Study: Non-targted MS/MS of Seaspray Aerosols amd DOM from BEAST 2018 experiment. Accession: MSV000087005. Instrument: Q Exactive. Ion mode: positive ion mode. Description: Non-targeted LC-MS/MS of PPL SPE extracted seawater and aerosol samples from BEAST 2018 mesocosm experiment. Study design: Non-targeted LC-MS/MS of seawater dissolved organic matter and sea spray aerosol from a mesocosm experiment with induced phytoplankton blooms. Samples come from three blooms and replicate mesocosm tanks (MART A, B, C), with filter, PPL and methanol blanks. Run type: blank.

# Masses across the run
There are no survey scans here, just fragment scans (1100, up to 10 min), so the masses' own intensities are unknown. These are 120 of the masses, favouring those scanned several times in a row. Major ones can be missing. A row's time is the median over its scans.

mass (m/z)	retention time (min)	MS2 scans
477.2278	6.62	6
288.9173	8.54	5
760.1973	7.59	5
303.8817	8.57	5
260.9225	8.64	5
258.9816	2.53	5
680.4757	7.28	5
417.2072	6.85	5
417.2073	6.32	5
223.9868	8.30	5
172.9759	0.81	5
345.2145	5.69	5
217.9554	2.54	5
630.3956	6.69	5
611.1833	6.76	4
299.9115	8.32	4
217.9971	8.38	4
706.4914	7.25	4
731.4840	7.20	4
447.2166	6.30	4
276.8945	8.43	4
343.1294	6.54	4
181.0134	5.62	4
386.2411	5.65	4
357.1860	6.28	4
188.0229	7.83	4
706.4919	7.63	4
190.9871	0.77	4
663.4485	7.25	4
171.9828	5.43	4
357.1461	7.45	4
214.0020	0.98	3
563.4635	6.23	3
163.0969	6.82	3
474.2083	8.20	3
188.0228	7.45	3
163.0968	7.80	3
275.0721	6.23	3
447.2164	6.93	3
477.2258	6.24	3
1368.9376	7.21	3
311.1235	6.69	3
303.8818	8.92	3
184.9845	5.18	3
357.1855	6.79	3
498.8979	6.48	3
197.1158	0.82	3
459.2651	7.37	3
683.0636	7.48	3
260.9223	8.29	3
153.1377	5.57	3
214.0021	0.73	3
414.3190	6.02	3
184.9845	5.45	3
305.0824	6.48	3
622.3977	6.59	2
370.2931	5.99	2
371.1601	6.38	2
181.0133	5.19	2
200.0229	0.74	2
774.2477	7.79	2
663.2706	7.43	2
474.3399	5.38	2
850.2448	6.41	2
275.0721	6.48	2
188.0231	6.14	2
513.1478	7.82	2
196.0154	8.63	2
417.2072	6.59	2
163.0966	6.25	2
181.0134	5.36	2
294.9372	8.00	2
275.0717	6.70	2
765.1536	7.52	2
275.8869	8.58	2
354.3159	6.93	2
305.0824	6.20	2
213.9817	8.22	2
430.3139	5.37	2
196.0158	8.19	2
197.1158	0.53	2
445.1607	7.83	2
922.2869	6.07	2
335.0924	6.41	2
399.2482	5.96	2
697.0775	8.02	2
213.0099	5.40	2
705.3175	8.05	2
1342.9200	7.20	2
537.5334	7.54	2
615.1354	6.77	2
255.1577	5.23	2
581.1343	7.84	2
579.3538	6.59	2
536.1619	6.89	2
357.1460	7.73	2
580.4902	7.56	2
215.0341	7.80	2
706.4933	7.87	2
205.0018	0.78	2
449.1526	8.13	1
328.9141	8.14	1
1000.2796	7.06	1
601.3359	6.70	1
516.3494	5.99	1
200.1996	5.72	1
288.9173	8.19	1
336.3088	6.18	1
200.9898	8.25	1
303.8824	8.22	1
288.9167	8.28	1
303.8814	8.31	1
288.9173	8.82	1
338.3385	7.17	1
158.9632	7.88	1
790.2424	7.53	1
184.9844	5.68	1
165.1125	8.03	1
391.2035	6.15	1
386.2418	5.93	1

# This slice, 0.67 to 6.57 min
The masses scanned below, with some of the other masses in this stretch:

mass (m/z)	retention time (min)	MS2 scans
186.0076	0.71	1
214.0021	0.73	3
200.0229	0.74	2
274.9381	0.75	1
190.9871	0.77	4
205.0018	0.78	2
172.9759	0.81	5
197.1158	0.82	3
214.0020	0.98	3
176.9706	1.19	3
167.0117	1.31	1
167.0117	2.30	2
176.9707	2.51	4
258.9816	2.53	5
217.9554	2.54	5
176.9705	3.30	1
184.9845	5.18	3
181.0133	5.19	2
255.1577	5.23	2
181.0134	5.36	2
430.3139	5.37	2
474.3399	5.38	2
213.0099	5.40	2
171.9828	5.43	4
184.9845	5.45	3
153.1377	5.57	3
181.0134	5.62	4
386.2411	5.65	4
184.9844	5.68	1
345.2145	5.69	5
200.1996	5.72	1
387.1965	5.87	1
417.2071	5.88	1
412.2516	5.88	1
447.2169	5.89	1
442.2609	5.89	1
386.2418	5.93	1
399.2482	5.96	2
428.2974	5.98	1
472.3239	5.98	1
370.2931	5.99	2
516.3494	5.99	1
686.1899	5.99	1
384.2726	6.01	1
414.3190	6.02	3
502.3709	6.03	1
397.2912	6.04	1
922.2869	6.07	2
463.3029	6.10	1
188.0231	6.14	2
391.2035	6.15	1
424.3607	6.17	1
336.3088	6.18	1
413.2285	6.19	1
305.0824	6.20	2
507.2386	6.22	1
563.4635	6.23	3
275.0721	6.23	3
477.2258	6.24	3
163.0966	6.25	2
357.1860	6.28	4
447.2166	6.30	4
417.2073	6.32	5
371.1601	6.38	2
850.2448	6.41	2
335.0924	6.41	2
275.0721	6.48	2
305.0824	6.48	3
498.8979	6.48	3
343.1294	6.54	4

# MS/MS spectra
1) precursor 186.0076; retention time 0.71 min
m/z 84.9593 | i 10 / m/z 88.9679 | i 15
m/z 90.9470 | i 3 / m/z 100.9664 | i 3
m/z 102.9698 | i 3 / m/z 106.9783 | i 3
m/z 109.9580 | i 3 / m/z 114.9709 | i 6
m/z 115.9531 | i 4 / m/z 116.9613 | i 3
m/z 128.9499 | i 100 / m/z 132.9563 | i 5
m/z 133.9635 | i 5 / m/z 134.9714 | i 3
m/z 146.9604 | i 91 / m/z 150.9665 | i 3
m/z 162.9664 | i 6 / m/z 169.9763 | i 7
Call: Likely inorganic or metal-containing ion.

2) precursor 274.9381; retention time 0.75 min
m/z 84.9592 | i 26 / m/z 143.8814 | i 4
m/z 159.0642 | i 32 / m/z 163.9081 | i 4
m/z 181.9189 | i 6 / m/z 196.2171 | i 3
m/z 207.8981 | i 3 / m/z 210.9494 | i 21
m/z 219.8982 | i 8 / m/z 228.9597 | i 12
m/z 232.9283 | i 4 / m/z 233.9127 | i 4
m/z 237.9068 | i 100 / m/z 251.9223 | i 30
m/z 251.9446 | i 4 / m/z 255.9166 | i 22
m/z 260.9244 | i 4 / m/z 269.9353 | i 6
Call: Likely inorganic or metal-containing ion.

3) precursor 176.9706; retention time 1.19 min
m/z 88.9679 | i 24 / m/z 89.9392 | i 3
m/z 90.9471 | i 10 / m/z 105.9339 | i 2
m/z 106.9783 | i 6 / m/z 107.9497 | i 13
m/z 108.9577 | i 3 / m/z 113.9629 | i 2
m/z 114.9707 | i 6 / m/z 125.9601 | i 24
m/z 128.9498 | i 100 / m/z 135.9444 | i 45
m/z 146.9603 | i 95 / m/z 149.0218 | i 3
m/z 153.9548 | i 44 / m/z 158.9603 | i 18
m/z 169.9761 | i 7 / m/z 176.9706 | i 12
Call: Likely inorganic or metal-containing ion.

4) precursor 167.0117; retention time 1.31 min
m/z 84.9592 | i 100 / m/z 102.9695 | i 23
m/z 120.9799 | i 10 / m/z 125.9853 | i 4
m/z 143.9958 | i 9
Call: Likely inorganic or metal-containing ion.

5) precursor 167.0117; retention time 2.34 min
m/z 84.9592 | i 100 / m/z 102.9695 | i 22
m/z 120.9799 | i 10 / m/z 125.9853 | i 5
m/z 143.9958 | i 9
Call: Likely inorganic or metal-containing ion.

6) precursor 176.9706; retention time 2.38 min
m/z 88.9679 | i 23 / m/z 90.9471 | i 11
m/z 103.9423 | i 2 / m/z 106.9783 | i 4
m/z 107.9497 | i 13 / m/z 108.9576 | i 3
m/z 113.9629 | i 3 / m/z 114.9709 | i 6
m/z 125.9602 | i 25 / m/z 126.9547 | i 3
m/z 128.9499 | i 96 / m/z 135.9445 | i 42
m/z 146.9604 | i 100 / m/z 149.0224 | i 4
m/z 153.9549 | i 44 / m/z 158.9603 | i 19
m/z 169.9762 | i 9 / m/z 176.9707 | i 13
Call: Likely inorganic or metal-containing ion.

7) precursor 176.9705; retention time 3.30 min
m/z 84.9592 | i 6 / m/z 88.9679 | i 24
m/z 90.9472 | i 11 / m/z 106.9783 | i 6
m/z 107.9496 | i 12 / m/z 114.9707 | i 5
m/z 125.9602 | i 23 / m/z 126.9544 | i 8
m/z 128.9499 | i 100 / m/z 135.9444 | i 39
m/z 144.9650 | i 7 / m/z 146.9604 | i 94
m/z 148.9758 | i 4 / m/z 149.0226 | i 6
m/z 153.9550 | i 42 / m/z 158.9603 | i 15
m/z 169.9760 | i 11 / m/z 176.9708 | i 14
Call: Likely inorganic or metal-containing ion.

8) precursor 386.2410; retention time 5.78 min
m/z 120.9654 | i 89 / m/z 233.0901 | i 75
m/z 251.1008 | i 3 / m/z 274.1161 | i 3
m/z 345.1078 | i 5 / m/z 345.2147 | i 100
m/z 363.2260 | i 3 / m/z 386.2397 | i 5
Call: The ion is C18H38NNaO4P+. Another ion of the same compound would help confirm this.
Assigned peaks: m/z 233.0901 C8H19NaO4P+; m/z 345.2147 C16H35NaO4P+; m/z 386.2397 C18H38NNaO4P+ (precursor)

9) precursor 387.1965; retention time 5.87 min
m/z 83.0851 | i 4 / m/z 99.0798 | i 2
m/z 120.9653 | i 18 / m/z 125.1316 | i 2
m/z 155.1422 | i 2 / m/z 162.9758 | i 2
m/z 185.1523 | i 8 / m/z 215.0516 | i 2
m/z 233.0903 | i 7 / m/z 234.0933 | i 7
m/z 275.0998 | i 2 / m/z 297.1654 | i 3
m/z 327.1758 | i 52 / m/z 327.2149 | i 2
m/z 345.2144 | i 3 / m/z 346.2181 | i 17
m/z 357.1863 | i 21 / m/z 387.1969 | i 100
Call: The ion is C17H32NaO8+.
Assigned peaks: m/z 83.0851 C6H11+; m/z 99.0798 C6H11O+; m/z 125.1316 C9H17+; m/z 155.1422 C10H19O+; m/z 185.1523 C11H21O2+; m/z 297.1654 C14H26NaO5+; m/z 327.1758 C15H28NaO6+; m/z 357.1863 C16H30NaO7+; m/z 387.1969 C17H32NaO8+ (precursor)

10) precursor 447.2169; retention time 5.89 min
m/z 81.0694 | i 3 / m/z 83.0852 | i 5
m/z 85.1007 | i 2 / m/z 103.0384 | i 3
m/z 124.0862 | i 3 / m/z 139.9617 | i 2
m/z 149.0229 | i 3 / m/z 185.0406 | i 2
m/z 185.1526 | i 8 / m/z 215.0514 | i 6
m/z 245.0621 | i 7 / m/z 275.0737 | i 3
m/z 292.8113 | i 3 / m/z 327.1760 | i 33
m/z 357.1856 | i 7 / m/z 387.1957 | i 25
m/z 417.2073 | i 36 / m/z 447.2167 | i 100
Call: Ion C19H36NaO10+, likely [M+Na]+ of C19H36O10; structure open. Another ion of the same compound would help confirm this.
Assigned peaks: m/z 81.0694 C6H9+; m/z 83.0852 C6H11+; m/z 85.1007 C6H13+; m/z 103.0384 C4H7O3+; m/z 149.0229 C8H5O3+; m/z 185.0406 C6H10NaO5+; m/z 185.1526 C11H21O2+; m/z 215.0514 C7H12NaO6+; m/z 245.0621 C8H14NaO7+; m/z 327.1760 C15H28NaO6+; m/z 357.1856 C16H30NaO7+; m/z 387.1957 C17H32NaO8+; m/z 417.2073 C18H34NaO9+; m/z 447.2167 C19H36NaO10+ (precursor)

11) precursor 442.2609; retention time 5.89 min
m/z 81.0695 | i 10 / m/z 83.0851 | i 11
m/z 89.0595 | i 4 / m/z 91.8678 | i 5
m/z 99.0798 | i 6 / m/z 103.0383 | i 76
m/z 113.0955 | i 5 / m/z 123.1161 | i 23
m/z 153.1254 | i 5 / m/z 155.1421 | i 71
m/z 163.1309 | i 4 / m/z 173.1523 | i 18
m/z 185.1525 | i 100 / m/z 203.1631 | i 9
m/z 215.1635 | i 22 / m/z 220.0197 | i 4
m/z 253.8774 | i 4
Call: Appears at about the same time as scan 10, and the two masses fit one molecule, C19H36O10, as [M+Na]+ there and [M+NH4]+ here. The ion is then C19H40NO10+.
Assigned peaks: m/z 81.0695 C6H9+; m/z 83.0851 C6H11+; m/z 89.0595 C4H9O2+; m/z 99.0798 C6H11O+; m/z 103.0383 C4H7O3+; m/z 113.0955 C7H13O+; m/z 123.1161 C9H15+; m/z 155.1421 C10H19O+; m/z 173.1523 C10H21O2+; m/z 185.1525 C11H21O2+; m/z 203.1631 C11H23O3+; m/z 215.1635 C12H23O3+

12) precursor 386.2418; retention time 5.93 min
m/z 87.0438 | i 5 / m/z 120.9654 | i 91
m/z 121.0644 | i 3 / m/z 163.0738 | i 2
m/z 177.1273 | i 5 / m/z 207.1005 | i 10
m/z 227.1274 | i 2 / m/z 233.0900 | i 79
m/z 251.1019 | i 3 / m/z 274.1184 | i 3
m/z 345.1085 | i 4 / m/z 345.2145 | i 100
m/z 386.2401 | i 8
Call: Tentative composition C18H38NNaO4P+. Another ion of the same compound would help confirm this.
Assigned peaks: m/z 177.1273 C12H17O+; m/z 233.0900 C8H19NaO4P+; m/z 345.2145 C16H35NaO4P+; m/z 386.2401 C18H38NNaO4P+ (precursor)

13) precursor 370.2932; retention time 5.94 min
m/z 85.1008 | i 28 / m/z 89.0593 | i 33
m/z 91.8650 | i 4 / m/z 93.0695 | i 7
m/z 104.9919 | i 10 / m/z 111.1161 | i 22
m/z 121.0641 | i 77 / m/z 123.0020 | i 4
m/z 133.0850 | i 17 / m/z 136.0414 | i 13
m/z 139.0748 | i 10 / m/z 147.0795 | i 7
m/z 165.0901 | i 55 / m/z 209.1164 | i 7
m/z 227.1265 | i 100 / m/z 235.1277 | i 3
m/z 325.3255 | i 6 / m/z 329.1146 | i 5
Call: Ion C21H40NO4+, likely [M+NH4]+ of C21H36O4; structure open. Likely class: Phenol ethers.
Assigned peaks: m/z 85.1008 C6H13+; m/z 93.0695 C7H9+; m/z 111.1161 C8H15+; m/z 121.0641 C8H9O+; m/z 139.0748 C8H11O2+; m/z 147.0795 C10H11O+; m/z 165.0901 C10H13O2+; m/z 227.1265 C12H19O4+
Structure candidates for C21H36O4 [M+NH4]+, most likely first: CCCCCCC(C)(C)c1ccc(OCCOCCOCCO)cc1: 29%; not listed: 71%

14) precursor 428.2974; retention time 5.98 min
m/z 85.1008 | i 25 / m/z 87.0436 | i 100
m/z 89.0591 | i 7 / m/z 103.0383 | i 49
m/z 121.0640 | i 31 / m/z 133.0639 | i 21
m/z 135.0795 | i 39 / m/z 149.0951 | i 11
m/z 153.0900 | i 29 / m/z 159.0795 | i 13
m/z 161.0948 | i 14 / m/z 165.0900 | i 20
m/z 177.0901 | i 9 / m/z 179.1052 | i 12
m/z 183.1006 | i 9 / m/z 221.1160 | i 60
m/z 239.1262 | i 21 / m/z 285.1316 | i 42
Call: Tentatively 2-[2-[2-[2-(4-nonylphenoxy)ethoxy]ethoxy]ethoxy]acetic acid, CCCCCCCCCc1ccc(OCCOCCOCCOCC(=O)O)cc1 or a related isomer (C23H38O6, [M+NH4]+).
Assigned peaks: m/z 85.1008 C6H13+; m/z 87.0436 C4H7O2+; m/z 103.0383 C4H7O3+; m/z 121.0640 C8H9O+; m/z 133.0639 C9H9O+; m/z 135.0795 C9H11O+; m/z 149.0951 C10H13O+; m/z 153.0900 C9H13O2+; m/z 159.0795 C11H11O+; m/z 161.0948 C11H13O+; m/z 165.0900 C10H13O2+; m/z 177.0901 C11H13O2+; m/z 179.1052 C11H15O2+; m/z 183.1006 C10H15O3+; m/z 221.1160 C13H17O3+; m/z 239.1262 C13H19O4+; m/z 285.1316 C14H21O6+
Structure candidates for C23H38O6 [M+NH4]+, most likely first: 2-[2-[2-[2-(4-nonylphenoxy)ethoxy]ethoxy]ethoxy]acetic acid, CCCCCCCCCc1ccc(OCCOCCOCCOCC(=O)O)cc1: 13%; CCC(C)CCC(CC)c1ccc(OCCOCCOCCOCC(=O)O)cc1: 4%; not listed: 83%

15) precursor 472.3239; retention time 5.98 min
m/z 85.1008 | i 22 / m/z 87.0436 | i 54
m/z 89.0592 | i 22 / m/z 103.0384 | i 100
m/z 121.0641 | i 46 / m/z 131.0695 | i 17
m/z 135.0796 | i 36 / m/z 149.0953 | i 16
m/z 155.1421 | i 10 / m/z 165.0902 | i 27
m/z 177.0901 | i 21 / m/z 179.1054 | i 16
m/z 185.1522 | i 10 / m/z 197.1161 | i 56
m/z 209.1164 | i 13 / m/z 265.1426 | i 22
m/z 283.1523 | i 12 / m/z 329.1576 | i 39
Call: Tentatively CCCCCCCCCc1ccc(OCCOCCOCCOCCOCC(=O)O)cc1 or a related isomer (C25H42O7, [M+NH4]+).
Assigned peaks: m/z 85.1008 C6H13+; m/z 87.0436 C4H7O2+; m/z 103.0384 C4H7O3+; m/z 121.0641 C8H9O+; m/z 131.0695 C6H11O3+; m/z 135.0796 C9H11O+; m/z 149.0953 C10H13O+; m/z 155.1421 C10H19O+; m/z 165.0902 C10H13O2+; m/z 177.0901 C11H13O2+; m/z 179.1054 C11H15O2+; m/z 185.1522 C11H21O2+; m/z 197.1161 C11H17O3+; m/z 209.1164 C12H17O3+; m/z 283.1523 C15H23O5+; m/z 329.1576 C16H25O7+
Structure candidates for C25H42O7 [M+NH4]+, most likely first: CCCCCCCCCc1ccc(OCCOCCOCCOCCOCC(=O)O)cc1: 21%; CCC(C)CCC(CC)c1ccc(OCCOCCOCCOCCOCC(=O)O)cc1: 9%; CCCCCCC(C)(C)c1ccc(OCCOCCOCCOCCOCC(=O)O)cc1 (in silico): 5%; not listed: 65%

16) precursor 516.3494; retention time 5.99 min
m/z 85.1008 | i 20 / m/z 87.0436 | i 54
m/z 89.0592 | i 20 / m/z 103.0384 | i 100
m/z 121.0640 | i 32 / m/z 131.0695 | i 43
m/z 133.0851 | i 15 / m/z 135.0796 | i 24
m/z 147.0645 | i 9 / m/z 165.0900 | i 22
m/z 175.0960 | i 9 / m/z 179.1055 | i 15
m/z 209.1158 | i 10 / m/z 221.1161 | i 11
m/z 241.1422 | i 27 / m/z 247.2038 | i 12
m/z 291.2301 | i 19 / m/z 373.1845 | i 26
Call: Tentatively CCCCCCCCCc1ccc(OCCOCCOCCOCCOCCOCC(=O)O)cc1 or a related isomer (C27H46O8, [M+NH4]+).
Assigned peaks: m/z 85.1008 C6H13+; m/z 87.0436 C4H7O2+; m/z 103.0384 C4H7O3+; m/z 121.0640 C8H9O+; m/z 131.0695 C6H11O3+; m/z 135.0796 C9H11O+; m/z 147.0645 C6H11O4+; m/z 165.0900 C10H13O2+; m/z 175.0960 C8H15O4+; m/z 179.1055 C11H15O2+; m/z 209.1158 C12H17O3+; m/z 221.1161 C13H17O3+; m/z 241.1422 C13H21O4+; m/z 247.2038 C17H27O+; m/z 291.2301 C19H31O2+; m/z 373.1845 C18H29O8+
Structure candidates for C27H46O8 [M+NH4]+, most likely first: CCCCCCCCCc1ccc(OCCOCCOCCOCCOCCOCC(=O)O)cc1: 42%; CCC(C)CCC(CC)c1ccc(OCCOCCOCCOCCOCCOCC(=O)O)cc1: 8%; not listed: 50%

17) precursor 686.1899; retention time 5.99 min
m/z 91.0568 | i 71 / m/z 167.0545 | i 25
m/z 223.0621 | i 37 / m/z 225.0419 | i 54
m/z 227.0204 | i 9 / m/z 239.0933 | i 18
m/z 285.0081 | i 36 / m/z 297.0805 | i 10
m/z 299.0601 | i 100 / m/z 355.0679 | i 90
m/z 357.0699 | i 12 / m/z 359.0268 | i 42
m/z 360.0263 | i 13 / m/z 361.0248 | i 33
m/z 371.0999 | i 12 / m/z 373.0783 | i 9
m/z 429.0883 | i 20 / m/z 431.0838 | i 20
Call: Likely siloxane background ion.

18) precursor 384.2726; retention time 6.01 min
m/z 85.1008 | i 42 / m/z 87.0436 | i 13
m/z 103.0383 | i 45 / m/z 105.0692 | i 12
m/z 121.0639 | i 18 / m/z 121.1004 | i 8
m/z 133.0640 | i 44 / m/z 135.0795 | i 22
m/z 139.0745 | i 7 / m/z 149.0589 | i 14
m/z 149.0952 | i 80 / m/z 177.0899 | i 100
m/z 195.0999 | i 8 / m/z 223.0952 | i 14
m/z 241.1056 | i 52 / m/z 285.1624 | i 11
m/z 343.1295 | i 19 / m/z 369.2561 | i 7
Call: Ion C21H38NO5+, likely [M+NH4]+ of C21H34O5; structure open.
Assigned peaks: m/z 85.1008 C6H13+; m/z 87.0436 C4H7O2+; m/z 103.0383 C4H7O3+; m/z 105.0692 C8H9+; m/z 121.0639 C8H9O+; m/z 121.1004 C9H13+; m/z 133.0640 C9H9O+; m/z 135.0795 C9H11O+; m/z 139.0745 C8H11O2+; m/z 149.0589 C9H9O2+; m/z 149.0952 C10H13O+; m/z 177.0899 C11H13O2+; m/z 195.0999 C11H15O3+; m/z 241.1056 C12H17O5+

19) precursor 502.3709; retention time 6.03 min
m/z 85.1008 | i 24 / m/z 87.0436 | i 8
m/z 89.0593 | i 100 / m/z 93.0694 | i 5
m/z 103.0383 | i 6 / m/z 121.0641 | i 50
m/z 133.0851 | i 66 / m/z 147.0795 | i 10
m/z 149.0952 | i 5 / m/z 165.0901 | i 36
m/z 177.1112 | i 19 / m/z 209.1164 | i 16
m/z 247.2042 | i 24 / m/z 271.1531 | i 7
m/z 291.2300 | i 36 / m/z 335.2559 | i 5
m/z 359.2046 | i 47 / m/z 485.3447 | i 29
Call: Ion C27H52NO7+, likely [M+NH4]+ of C27H48O7; structure open. Likely class: Benzene and substituted derivatives.
Assigned peaks: m/z 85.1008 C6H13+; m/z 87.0436 C4H7O2+; m/z 93.0694 C7H9+; m/z 103.0383 C4H7O3+; m/z 121.0641 C8H9O+; m/z 147.0795 C10H11O+; m/z 149.0952 C10H13O+; m/z 165.0901 C10H13O2+; m/z 209.1164 C12H17O3+; m/z 247.2042 C17H27O+; m/z 271.1531 C14H23O5+; m/z 359.2046 C18H31O7+; m/z 485.3447 C27H49O7+
Structure candidates for C27H48O7 [M+NH4]+, most likely first: CCCCCCC(C)(C)c1ccc(OCCOCCOCCOCCOCCOCCO)cc1: 21%; CCCCCCCCCc1ccc(OCCOCCOCCOCCOCCOCCO)cc1: 14%; not listed: 65%

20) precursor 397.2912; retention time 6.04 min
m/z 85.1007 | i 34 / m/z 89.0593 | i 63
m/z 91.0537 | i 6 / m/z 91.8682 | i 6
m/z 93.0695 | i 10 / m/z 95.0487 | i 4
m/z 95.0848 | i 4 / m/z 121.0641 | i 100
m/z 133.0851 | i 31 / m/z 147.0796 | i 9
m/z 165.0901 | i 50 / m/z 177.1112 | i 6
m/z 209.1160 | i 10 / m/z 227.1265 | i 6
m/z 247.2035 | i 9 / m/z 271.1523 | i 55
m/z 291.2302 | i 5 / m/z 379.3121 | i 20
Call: Ion C23H41O5+, likely [M+H]+ of C23H40O5; structure open.
Assigned peaks: m/z 85.1007 C6H13+; m/z 91.0537 C7H7+; m/z 93.0695 C7H9+; m/z 95.0487 C6H7O+; m/z 95.0848 C7H11+; m/z 121.0641 C8H9O+; m/z 147.0796 C10H11O+; m/z 165.0901 C10H13O2+; m/z 209.1160 C12H17O3+; m/z 227.1265 C12H19O4+; m/z 247.2035 C17H27O+; m/z 271.1523 C14H23O5+; m/z 291.2302 C19H31O2+
Structure candidates for C23H40O5 [M+H]+, most likely first: CCCCCCC(C)(C)c1ccc(OCCOCCOCCOCCO)cc1: 25%; nonoxynol 4, CCCCCCCCCc1ccc(OCCOCCOCCOCCO)cc1: 19%; not listed: 56%

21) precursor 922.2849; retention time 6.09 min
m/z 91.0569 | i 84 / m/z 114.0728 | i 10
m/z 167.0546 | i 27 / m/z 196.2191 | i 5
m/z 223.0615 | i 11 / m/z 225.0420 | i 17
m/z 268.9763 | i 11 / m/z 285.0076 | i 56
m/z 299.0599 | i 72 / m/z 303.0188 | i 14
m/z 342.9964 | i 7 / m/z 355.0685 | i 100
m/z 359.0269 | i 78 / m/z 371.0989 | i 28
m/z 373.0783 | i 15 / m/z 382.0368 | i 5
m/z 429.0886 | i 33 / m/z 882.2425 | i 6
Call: Likely siloxane background ion.

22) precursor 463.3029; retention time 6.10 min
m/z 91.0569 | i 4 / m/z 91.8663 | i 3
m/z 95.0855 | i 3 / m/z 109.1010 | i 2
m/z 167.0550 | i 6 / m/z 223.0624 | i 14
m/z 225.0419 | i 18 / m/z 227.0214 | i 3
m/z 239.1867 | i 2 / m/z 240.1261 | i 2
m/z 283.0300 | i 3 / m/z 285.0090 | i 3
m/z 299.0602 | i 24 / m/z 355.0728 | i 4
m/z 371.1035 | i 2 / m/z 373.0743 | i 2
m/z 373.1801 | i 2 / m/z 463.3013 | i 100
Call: Likely siloxane background ion.

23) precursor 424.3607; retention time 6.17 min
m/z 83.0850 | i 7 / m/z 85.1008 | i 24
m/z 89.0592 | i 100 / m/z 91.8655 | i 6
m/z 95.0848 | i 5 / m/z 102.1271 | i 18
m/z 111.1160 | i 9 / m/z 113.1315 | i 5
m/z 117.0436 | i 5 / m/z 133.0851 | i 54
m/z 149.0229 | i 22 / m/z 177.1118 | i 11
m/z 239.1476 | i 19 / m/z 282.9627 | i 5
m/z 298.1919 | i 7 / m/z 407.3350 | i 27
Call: [M+NH4]+ of C22H46O6; probably Laureth-5, CCCCCCCCCCCCOCCOCCOCCOCCOCCO or a near isomer. Likely class: Organooxygen compounds.
Assigned peaks: m/z 83.0850 C6H11+; m/z 85.1008 C6H13+; m/z 95.0848 C7H11+; m/z 111.1160 C8H15+; m/z 113.1315 C8H17+; m/z 239.1476 C10H23O6+; m/z 407.3350 C22H47O6+

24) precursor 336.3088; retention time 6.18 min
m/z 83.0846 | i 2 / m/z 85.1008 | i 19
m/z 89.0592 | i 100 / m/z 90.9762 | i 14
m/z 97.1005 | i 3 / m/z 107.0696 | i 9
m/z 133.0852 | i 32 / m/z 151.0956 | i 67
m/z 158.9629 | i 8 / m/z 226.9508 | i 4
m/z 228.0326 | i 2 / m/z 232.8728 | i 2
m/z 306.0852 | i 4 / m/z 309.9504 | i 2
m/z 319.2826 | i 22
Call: [M+NH4]+ of C18H38O4; probably Triethylene Glycol Monododecyl Ether, CCCCCCCCCCCCOCCOCCOCCO or a near isomer. Likely class: Organooxygen compounds.
Assigned peaks: m/z 85.1008 C6H13+; m/z 107.0696 C4H11O3+; m/z 151.0956 C6H15O4+; m/z 319.2826 C18H39O4+

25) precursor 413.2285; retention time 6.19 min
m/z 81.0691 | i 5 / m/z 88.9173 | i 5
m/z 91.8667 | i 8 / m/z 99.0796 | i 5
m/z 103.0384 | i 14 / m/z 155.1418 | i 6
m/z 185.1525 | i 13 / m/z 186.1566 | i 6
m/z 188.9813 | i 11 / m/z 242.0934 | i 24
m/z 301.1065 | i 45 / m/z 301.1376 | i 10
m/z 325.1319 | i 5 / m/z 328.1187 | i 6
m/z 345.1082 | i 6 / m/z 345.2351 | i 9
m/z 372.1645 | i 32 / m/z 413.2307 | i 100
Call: Not annotated.

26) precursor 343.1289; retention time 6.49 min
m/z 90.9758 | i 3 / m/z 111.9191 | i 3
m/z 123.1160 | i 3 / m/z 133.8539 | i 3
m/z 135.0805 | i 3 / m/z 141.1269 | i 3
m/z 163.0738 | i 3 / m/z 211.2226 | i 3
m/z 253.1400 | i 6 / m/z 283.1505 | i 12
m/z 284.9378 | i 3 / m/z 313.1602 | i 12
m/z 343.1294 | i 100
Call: Unassigned.

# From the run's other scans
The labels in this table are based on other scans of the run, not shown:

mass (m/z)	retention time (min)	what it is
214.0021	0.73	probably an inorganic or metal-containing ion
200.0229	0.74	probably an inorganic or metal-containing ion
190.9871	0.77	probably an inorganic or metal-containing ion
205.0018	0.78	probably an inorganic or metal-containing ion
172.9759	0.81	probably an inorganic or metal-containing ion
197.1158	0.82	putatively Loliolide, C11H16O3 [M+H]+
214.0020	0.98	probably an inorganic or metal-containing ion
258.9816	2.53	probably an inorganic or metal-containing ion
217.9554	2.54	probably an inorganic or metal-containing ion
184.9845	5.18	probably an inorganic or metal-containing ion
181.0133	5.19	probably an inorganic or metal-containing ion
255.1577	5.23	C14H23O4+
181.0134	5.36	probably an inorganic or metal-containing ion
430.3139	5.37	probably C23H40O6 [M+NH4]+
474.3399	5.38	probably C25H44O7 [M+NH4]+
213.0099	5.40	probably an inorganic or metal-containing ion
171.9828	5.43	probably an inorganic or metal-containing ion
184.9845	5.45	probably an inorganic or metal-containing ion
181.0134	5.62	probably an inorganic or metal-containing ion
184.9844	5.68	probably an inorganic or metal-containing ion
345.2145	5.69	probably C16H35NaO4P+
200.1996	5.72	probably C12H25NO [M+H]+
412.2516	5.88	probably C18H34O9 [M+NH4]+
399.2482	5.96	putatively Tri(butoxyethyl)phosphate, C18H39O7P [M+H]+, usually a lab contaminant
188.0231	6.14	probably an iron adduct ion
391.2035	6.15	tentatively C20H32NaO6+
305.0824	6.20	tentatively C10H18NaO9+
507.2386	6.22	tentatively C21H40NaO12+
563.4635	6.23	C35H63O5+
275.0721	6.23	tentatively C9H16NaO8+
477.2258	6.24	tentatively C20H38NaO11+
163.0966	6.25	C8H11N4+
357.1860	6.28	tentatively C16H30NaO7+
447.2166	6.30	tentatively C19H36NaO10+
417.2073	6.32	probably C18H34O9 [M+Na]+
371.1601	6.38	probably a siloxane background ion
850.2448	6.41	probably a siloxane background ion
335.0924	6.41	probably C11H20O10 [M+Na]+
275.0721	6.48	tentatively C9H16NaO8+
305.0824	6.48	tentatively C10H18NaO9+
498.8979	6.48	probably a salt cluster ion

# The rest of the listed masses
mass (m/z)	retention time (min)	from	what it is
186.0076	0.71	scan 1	probably an inorganic or metal-containing ion
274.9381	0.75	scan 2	probably an inorganic or metal-containing ion
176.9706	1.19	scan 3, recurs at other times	probably an inorganic or metal-containing ion (perhaps background, or a peak's tail)
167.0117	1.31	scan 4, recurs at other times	probably an inorganic or metal-containing ion (perhaps background, or a peak's tail)
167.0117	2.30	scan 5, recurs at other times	probably an inorganic or metal-containing ion (perhaps background, or a peak's tail)
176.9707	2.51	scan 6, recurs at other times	probably an inorganic or metal-containing ion (perhaps background, or a peak's tail)
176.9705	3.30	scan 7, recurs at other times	probably an inorganic or metal-containing ion (perhaps background, or a peak's tail)
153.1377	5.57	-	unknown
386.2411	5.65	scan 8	probably C18H38NNaO4P+
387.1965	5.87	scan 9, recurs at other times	C17H32NaO8+ (perhaps background, or a peak's tail)
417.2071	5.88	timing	probably [M+Na]+ of the molecule that gives 412.2516 (C18H34O9)
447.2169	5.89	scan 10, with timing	probably [M+Na]+ of the molecule that gives 442.2609 (C19H36O10)
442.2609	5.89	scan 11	probably C19H36O10 [M+NH4]+
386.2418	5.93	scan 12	tentatively C18H38NNaO4P+
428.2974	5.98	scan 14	tentatively 2-[2-[2-[2-(4-nonylphenoxy)ethoxy]ethoxy]ethoxy]acetic acid or an isomer, C23H38O6 [M+NH4]+, usually a lab contaminant
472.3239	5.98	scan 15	tentatively CCCCCCCCCc1ccc(OCCOCCOCCOCCOCC(=O)O)cc1 or an isomer, C25H42O7 [M+NH4]+, usually a lab contaminant
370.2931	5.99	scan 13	probably C21H36O4 [M+NH4]+, in a PEG-type series, so probably a contaminant
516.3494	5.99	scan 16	tentatively CCCCCCCCCc1ccc(OCCOCCOCCOCCOCCOCC(=O)O)cc1 or an isomer, C27H46O8 [M+NH4]+, usually a lab contaminant
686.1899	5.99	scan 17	probably a siloxane background ion
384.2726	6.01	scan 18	probably C21H34O5 [M+NH4]+
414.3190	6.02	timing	probably [M+NH4]+ of the molecule that gives 397.2912 (C23H40O5)
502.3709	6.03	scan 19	probably C27H48O7 [M+NH4]+, in a PEG-type series, so probably a contaminant
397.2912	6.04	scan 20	probably C23H40O5 [M+H]+
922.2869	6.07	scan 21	probably a siloxane background ion
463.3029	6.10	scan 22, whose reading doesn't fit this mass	unknown
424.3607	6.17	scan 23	likely Laureth-5 or an isomer, C22H46O6 [M+NH4]+, usually a lab contaminant
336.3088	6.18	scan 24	likely Triethylene Glycol Monododecyl Ether or an isomer, C18H38O4 [M+NH4]+, usually a lab contaminant
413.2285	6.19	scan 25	unknown
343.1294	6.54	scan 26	unknown

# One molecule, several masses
- At 5.88 min, 2 masses probably come from one molecule, C18H34O9: 412.2516 [M+NH4]+ and 417.2071 [M+Na]+.
- At 5.89 min, 2 masses probably come from one molecule, C19H36O10: 442.2609 [M+NH4]+ and 447.2169 [M+Na]+.
- At 6.04 min, 2 masses probably come from one molecule, C23H40O5: 397.2912 [M+H]+ and 414.3190 [M+NH4]+.